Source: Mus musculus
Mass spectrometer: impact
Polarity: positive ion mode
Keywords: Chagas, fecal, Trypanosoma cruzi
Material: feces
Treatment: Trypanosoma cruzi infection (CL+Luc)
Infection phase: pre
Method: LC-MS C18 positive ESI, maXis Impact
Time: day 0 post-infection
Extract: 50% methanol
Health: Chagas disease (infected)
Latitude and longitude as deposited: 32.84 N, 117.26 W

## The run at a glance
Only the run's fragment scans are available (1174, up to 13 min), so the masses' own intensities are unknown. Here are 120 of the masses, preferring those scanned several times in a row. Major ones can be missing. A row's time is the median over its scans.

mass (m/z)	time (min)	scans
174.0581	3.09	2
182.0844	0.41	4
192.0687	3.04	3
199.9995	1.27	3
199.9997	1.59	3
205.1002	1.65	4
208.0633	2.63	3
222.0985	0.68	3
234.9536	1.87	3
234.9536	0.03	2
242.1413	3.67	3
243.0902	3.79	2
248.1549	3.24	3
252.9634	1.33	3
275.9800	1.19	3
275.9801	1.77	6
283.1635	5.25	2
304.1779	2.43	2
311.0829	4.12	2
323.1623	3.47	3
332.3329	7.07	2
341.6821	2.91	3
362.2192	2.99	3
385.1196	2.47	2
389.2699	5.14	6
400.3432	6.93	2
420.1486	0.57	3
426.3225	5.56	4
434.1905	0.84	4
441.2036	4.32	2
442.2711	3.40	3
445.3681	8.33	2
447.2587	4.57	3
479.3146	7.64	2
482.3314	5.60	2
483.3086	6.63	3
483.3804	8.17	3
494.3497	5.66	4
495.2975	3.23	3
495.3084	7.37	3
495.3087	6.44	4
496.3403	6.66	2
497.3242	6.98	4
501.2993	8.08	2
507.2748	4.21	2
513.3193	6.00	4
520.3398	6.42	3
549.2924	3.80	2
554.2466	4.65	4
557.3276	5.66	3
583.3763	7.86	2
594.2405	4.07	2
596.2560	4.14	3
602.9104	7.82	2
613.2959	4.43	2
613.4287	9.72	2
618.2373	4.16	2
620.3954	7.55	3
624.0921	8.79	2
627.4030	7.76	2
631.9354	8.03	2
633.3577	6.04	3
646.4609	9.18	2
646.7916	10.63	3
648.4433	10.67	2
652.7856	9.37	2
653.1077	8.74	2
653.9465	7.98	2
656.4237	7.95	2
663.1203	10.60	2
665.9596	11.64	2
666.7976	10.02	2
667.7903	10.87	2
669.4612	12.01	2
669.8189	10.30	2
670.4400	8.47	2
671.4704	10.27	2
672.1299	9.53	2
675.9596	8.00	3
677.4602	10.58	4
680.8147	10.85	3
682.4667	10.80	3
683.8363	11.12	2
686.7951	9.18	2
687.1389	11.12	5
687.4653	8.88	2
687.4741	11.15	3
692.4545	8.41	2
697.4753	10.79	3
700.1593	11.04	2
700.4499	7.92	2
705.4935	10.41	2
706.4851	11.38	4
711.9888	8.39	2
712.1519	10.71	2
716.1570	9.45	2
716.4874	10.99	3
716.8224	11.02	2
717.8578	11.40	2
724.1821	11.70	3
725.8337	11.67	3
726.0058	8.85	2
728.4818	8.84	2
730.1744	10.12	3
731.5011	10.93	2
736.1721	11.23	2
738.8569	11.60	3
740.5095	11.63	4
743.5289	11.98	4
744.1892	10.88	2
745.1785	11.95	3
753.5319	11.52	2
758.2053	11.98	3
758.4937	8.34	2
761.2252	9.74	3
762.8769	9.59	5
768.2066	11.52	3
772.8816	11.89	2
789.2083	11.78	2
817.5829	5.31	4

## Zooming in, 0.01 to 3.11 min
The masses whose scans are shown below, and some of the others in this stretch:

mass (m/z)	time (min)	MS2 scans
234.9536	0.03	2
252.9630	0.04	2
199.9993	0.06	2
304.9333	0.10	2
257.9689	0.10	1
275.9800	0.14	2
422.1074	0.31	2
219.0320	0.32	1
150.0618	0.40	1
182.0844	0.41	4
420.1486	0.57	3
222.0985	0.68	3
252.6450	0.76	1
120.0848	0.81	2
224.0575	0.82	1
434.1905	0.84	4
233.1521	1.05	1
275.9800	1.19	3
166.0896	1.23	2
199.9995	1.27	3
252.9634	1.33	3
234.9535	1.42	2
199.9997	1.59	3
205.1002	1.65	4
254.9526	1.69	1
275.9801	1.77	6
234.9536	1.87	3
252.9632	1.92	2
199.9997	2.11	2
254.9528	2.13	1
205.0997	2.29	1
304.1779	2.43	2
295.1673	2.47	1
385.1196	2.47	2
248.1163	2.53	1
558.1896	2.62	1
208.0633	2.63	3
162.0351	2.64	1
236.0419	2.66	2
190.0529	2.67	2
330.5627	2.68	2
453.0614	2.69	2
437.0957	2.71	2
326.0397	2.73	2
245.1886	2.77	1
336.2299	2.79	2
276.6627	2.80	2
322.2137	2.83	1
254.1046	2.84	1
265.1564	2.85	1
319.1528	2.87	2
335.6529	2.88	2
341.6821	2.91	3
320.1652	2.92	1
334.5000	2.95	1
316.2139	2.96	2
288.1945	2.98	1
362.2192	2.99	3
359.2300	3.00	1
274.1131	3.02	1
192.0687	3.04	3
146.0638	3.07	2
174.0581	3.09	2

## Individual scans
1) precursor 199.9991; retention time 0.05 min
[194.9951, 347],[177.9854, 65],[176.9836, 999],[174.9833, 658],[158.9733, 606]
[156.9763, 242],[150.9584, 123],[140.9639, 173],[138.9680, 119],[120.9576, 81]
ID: Reads as inorganic or metal-containing ion.

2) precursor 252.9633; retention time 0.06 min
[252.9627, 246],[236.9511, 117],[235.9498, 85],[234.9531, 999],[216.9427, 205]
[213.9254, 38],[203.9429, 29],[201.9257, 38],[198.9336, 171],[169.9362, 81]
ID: Reads as inorganic or metal-containing ion.

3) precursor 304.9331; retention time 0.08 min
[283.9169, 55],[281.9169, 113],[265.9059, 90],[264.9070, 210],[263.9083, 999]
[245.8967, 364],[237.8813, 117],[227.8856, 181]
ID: Reads as inorganic or metal-containing ion.

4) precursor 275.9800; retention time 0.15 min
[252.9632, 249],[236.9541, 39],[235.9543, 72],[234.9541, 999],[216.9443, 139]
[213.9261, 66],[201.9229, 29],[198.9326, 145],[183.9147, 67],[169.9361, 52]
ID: Reads as inorganic or metal-containing ion.

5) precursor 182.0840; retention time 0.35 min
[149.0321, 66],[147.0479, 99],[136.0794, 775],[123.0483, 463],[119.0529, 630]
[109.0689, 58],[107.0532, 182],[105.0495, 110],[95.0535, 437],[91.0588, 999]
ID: Ranked ion formulas (unconfirmed): C6H16NO3S+ 0.63. The first would be C6H15NO3S as [M+H]+. If C6H16NO3S+: assigned product ions: 147.0479 C6H11O2S+, 136.0794 C5H14NOS+, 123.0483 C4H11O2S+, 119.0529 C5H11OS+, 107.0532 C4H11OS+, 91.0588 C4H11S+. Neutral losses: CH2O2 to 136.0794, C2H5NO2 to 107.0532.

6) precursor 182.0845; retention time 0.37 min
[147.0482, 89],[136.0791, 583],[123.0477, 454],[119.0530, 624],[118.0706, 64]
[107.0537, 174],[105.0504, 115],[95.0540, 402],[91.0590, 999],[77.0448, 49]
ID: Ranked ion formulas (unconfirmed): C6H16NO3S+ 0.87. The first would be C6H15NO3S as [M+H]+. If C6H16NO3S+: assigned product ions: 147.0482 C6H11O2S+, 136.0791 C5H14NOS+, 123.0477 C4H11O2S+, 119.0530 C5H11OS+, 107.0537 C4H11OS+, 91.0590 C4H11S+. Neutral losses: CH2O2 to 136.0791, C2H5NO2 to 107.0537.

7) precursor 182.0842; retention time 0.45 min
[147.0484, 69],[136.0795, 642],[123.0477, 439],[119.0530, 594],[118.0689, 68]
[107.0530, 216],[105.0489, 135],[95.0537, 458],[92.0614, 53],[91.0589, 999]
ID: Ranked ion formulas (unconfirmed): C6H16NO3S+ 0.63. The first would be C6H15NO3S as [M+H]+. If C6H16NO3S+: assigned product ions: 147.0484 C6H11O2S+, 136.0795 C5H14NOS+, 123.0477 C4H11O2S+, 119.0530 C5H11OS+, 118.0689 C5H12NS+, 107.0530 C4H11OS+, 91.0589 C4H11S+. Neutral losses: CH2O2 to 136.0795, C2H5NO2 to 107.0530.

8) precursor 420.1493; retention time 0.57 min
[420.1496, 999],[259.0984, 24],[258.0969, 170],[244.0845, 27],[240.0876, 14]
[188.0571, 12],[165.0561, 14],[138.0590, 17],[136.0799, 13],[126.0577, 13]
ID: Best ion formula, uncertain: C15H27NNaO11+. This scan alone may not settle the call.
Possible structures for C15H27NO11 [M+Na]+ (probability): 0.09 beta-Galp-(1->4)-GlcpNAc-OMe, COC1OC(CO)C(OC2OC(CO)C(O)C(O)C2O)C(O)C1NC(C)=O; 0.07 COCC1OC(O)C(NC(C)=O)C(OC2OC(CO)C(O)C(O)C2O)C1O; 0.04 COC1OC(CO)C(O)C(OC2OC(CO)C(O)C(O)C2O)C1NC(C)=O; 0.04 COC1OC(COC2OC(CO)C(O)C(O)C2O)C(O)C(O)C1NC(C)=O; 0.03 COC1OC(CNC(C)=O)C(OC2OC(CO)C(O)C(O)C2O)C(O)C1O; 0.73 other
Annotated peaks: 165.0561 C9H9O3+; 188.0571 C7H10NO5+; 240.0876 C9H15NNaO5+ (C6H12O6 lost); 244.0845 C10H14NO6+; 258.0969 C9H17NNaO6+ (C6H10O5 lost); 420.1496 precursor

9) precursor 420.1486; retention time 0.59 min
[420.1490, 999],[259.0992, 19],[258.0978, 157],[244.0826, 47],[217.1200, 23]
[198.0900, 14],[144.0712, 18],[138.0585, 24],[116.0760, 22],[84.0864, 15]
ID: Best ion formula, uncertain: C15H27NNaO11+. This scan alone may not settle the call.
Possible structures for C15H27NO11 [M+Na]+ (probability): 0.09 beta-Galp-(1->4)-GlcpNAc-OMe, COC1OC(CO)C(OC2OC(CO)C(O)C(O)C2O)C(O)C1NC(C)=O; 0.07 COCC1OC(O)C(NC(C)=O)C(OC2OC(CO)C(O)C(O)C2O)C1O; 0.04 COC1OC(CO)C(O)C(OC2OC(CO)C(O)C(O)C2O)C1NC(C)=O; 0.04 COC1OC(COC2OC(CO)C(O)C(O)C2O)C(O)C(O)C1NC(C)=O; 0.03 COC1OC(CNC(C)=O)C(OC2OC(CO)C(O)C(O)C2O)C(O)C1O; 0.73 other
Annotated peaks: 258.0978 C9H17NNaO6+ (C6H10O5 lost); 420.1490 precursor

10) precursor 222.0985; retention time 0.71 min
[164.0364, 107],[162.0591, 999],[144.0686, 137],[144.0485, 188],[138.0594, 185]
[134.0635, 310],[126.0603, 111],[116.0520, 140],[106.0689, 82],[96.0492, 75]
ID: Best ion formula, uncertain: C8H16NO6+. The call may need more than this one scan. Much of the strong signal is not assigned to this ion.

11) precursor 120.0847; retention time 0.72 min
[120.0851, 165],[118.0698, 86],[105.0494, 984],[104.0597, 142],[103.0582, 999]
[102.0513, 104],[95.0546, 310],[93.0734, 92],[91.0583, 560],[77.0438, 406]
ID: Best ion formula, uncertain: C5H14NS+. The call may need more than this one scan. Much of the strong signal is not assigned to this ion.

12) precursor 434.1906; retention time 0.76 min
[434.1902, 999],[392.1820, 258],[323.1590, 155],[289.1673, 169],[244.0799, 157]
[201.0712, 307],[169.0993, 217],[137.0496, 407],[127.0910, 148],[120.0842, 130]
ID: Best ion formula, uncertain: C25H28N3O2S+.
Annotated peaks: 120.0842 C5H14NS+; 169.0993 C8H13N2O2+; 244.0799 C14H14NOS+ (C11H14N2O lost); 323.1590 C20H23N2S+ (C5H5NO2 lost); 392.1820 C23H26N3OS+ (C2H2O lost); 434.1902 precursor

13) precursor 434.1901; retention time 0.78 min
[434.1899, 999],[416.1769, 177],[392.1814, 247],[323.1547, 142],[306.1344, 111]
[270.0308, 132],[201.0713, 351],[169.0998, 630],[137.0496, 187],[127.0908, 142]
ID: C17H32N5O4S2+; most likely C17H31N5O4S2 as [M+H]+. No structure assigned. This scan alone may not settle the call.
Annotated peaks: 323.1547 C15H23N4O2S+; 392.1814 C15H30N5O3S2+ (C2H2O lost); 434.1899 precursor

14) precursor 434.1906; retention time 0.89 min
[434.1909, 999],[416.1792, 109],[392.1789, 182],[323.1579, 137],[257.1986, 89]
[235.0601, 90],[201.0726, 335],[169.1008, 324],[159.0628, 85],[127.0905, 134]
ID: C17H32N5O4S2+; most likely C17H31N5O4S2 as [M+H]+. No structure assigned.
Annotated peaks: 257.1986 C12H25N4O2+ (C5H7NO2S2 lost); 392.1789 C15H30N5O3S2+ (C2H2O lost); 416.1792 C17H30N5O3S2+ (H2O lost); 434.1909 precursor

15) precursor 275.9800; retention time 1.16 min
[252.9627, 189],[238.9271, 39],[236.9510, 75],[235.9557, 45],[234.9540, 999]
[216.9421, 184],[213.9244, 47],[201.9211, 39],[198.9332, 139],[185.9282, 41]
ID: Reads as inorganic or metal-containing ion.

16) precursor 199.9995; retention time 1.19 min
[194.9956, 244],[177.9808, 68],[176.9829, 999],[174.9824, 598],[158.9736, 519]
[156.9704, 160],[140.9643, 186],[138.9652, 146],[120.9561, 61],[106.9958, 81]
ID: Reads as inorganic or metal-containing ion.

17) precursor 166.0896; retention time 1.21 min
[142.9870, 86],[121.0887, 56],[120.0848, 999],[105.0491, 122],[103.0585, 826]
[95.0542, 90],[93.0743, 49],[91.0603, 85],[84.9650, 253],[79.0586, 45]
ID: Ranked ion formulas (unconfirmed): C6H16NO2S+ 0.43. Neutral losses: CH2O2 to 120.0848.

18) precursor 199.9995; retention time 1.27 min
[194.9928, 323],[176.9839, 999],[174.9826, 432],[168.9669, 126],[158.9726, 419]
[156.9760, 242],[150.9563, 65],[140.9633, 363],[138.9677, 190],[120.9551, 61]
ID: Reads as inorganic or metal-containing ion.

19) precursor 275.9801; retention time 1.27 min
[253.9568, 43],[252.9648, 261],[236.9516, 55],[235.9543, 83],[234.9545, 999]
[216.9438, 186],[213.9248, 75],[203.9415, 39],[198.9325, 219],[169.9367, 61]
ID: Reads as inorganic or metal-containing ion.

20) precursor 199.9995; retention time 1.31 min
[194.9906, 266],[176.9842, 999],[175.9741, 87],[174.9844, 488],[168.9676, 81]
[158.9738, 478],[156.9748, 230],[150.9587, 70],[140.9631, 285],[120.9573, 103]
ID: Reads as inorganic or metal-containing ion.

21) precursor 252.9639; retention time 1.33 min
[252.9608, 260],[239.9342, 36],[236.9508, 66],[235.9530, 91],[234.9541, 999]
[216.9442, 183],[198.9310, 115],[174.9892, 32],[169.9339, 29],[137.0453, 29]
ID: Reads as inorganic or metal-containing ion.

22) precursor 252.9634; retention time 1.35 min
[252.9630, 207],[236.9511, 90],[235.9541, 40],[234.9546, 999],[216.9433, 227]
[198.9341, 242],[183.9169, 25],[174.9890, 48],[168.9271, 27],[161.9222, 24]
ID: Reads as inorganic or metal-containing ion.

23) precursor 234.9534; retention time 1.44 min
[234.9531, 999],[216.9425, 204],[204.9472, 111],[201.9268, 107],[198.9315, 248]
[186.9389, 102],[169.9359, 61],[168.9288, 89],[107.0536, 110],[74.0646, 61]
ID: Reads as inorganic or metal-containing ion.

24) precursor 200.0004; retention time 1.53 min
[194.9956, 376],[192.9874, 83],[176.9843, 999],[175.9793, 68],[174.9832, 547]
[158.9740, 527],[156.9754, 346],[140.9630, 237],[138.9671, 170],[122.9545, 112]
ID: Reads as inorganic or metal-containing ion.

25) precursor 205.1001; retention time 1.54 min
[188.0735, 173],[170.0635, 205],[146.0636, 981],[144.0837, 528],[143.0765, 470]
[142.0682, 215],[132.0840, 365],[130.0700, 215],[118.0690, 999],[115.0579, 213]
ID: C11H13N2O2+; most likely C11H12N2O2 as [M+H]+. No structure assigned. Much of the strong signal is not assigned to this ion.

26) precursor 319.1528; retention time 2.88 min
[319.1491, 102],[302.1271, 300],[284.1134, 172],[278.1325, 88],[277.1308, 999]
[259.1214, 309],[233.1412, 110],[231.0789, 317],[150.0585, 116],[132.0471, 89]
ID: Best ion formula, uncertain: C14H19N6O3+. This scan alone may not settle the call.
Annotated peaks: 231.0789 C12H11N2O3+ (C2H8N4 lost); 233.1412 C12H17N4O+ (C2H2N2O2 lost); 259.1214 C13H15N4O2+ (CH4N2O lost); 277.1308 C13H17N4O3+ (CH2N2 lost); 302.1271 C14H16N5O3+ (NH3 lost)

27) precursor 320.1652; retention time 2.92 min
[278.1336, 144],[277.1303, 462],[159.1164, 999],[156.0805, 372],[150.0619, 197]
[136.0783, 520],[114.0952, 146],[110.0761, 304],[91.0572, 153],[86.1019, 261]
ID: Best ion formula, uncertain: C13H26N3O4S+. This scan alone may not settle the call.

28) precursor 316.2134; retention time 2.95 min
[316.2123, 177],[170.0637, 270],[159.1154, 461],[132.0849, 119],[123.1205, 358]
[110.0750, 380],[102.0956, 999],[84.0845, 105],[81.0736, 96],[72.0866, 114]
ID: Best ion formula, uncertain: C16H30NO5+. This scan alone may not settle the call. Much of the strong signal is not assigned to this ion.

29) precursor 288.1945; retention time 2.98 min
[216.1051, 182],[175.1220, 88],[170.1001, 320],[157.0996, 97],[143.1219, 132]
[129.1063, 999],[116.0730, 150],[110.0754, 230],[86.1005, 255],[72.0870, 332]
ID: C13H26N3O4+; most likely C13H25N3O4 as [M+H]+. No structure assigned. Much of the strong signal is not assigned to this ion.

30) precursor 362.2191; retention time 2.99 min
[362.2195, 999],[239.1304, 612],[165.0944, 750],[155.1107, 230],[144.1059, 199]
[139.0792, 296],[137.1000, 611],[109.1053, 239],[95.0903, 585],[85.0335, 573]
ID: Best ion formula, uncertain: C17H32NO7+. Much of the strong signal is not assigned to this ion.

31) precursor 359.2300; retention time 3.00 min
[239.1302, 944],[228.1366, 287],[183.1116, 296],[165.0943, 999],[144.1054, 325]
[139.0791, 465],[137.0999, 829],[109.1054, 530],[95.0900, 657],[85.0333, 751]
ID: Ion formula C16H31N4O5+; adduct and structure open. This scan alone may not settle the call. Much of the strong signal is not assigned to this ion.

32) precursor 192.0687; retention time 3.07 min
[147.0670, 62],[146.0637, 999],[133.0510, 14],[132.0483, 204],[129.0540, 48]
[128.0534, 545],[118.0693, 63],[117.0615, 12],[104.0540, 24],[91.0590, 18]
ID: Tentatively N-acetyl-dl-methionine, CSCCC(NC(C)=O)C(=O)O (C7H13NO3S, [M+H]+). Likely class: Carboxylic acids and derivatives.
Possible structures for C7H13NO3S [M+H]+ (probability): 0.52 N-acetyl-dl-methionine, CSCCC(NC(C)=O)C(=O)O; 0.05 CC(=O)CNC(CCS)C(=O)O; 0.43 other
Annotated peaks: 118.0693 C5H12NS+ (C2H2O3 lost); 128.0534 C6H10NS+ (CH2O2 + H2O lost); 132.0483 C5H10NOS+ (C2H4O2 lost); 146.0637 C6H12NOS+ (CH2O2 lost)

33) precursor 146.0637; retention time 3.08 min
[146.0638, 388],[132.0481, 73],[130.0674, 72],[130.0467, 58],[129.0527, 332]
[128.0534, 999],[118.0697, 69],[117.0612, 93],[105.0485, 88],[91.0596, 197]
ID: C6H12NOS+; most likely C6H11NOS as [M+H]+. No structure assigned. This scan alone may not settle the call.
Annotated peaks: 118.0697 C5H12NS+ (CO lost); 128.0534 C6H10NS+ (H2O lost); 132.0481 C5H10NOS+ (CH2 lost); 146.0638 precursor

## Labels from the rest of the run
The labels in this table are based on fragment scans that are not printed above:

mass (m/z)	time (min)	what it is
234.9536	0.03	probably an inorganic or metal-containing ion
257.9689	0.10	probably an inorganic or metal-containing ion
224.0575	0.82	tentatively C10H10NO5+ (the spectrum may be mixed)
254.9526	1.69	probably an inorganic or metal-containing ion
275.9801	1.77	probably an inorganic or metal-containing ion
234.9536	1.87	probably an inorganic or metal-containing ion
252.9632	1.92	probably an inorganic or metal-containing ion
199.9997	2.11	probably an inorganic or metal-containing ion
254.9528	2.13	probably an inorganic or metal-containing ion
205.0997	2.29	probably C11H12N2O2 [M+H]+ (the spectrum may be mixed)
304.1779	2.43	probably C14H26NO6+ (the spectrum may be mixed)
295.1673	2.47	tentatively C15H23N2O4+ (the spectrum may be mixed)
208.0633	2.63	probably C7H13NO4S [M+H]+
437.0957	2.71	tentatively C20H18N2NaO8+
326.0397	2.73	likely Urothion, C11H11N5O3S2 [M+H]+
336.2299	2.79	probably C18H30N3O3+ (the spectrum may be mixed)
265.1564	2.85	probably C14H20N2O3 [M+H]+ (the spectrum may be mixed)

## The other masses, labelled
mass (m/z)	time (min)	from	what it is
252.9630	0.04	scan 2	probably an inorganic or metal-containing ion
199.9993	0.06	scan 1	probably an inorganic or metal-containing ion
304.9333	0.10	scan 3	probably an inorganic or metal-containing ion
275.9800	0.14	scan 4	probably an inorganic or metal-containing ion
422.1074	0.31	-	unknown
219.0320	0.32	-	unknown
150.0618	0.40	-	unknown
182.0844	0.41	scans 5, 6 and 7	unknown
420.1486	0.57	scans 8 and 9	tentatively C15H27NNaO11+
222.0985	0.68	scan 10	tentatively C8H16NO6+ (the spectrum may be mixed)
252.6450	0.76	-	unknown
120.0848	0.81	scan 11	tentatively C5H14NS+ (the spectrum may be mixed)
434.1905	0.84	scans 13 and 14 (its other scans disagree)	probably C17H31N5O4S2 [M+H]+
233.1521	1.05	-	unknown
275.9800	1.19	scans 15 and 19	probably an inorganic or metal-containing ion
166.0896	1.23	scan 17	unknown
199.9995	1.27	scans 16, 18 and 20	probably an inorganic or metal-containing ion
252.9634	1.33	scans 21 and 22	probably an inorganic or metal-containing ion
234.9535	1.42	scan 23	probably an inorganic or metal-containing ion
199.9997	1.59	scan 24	probably an inorganic or metal-containing ion
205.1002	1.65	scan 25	probably C11H12N2O2 [M+H]+ (the spectrum may be mixed)
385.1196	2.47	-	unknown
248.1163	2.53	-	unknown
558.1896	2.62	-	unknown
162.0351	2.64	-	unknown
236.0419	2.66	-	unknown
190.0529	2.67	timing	probably [M+H-H2O]+ of the molecule that gives 208.0633 (C7H13NO4S)
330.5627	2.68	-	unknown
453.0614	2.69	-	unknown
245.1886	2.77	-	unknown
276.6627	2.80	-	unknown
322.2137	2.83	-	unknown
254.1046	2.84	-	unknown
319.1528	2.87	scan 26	tentatively C14H19N6O3+
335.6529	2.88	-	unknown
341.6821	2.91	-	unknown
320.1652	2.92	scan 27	tentatively C13H26N3O4S+
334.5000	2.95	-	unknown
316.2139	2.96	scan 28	tentatively C16H30NO5+ (the spectrum may be mixed)
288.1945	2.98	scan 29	probably C13H25N3O4 [M+H]+ (the spectrum may be mixed)
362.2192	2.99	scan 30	tentatively C17H32NO7+ (the spectrum may be mixed)
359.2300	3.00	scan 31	probably C16H31N4O5+ (the spectrum may be mixed)
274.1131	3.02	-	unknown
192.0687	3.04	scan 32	tentatively N-acetyl-dl-methionine, C7H13NO3S [M+H]+
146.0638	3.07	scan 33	probably C6H11NOS [M+H]+
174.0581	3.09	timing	probably [M+H-H2O]+ of the molecule that gives 192.0687 (tentatively N-acetyl-dl-methionine)

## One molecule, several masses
- At 2.63 min, 2 masses probably come from one molecule, C7H13NO4S: 208.0633 [M+H]+ and 190.0529 [M+H-H2O]+.
- At 3.04 min, 2 masses probably come from one molecule, tentatively N-acetyl-dl-methionine (C7H13NO3S): 192.0687 [M+H]+ and 174.0581 [M+H-H2O]+.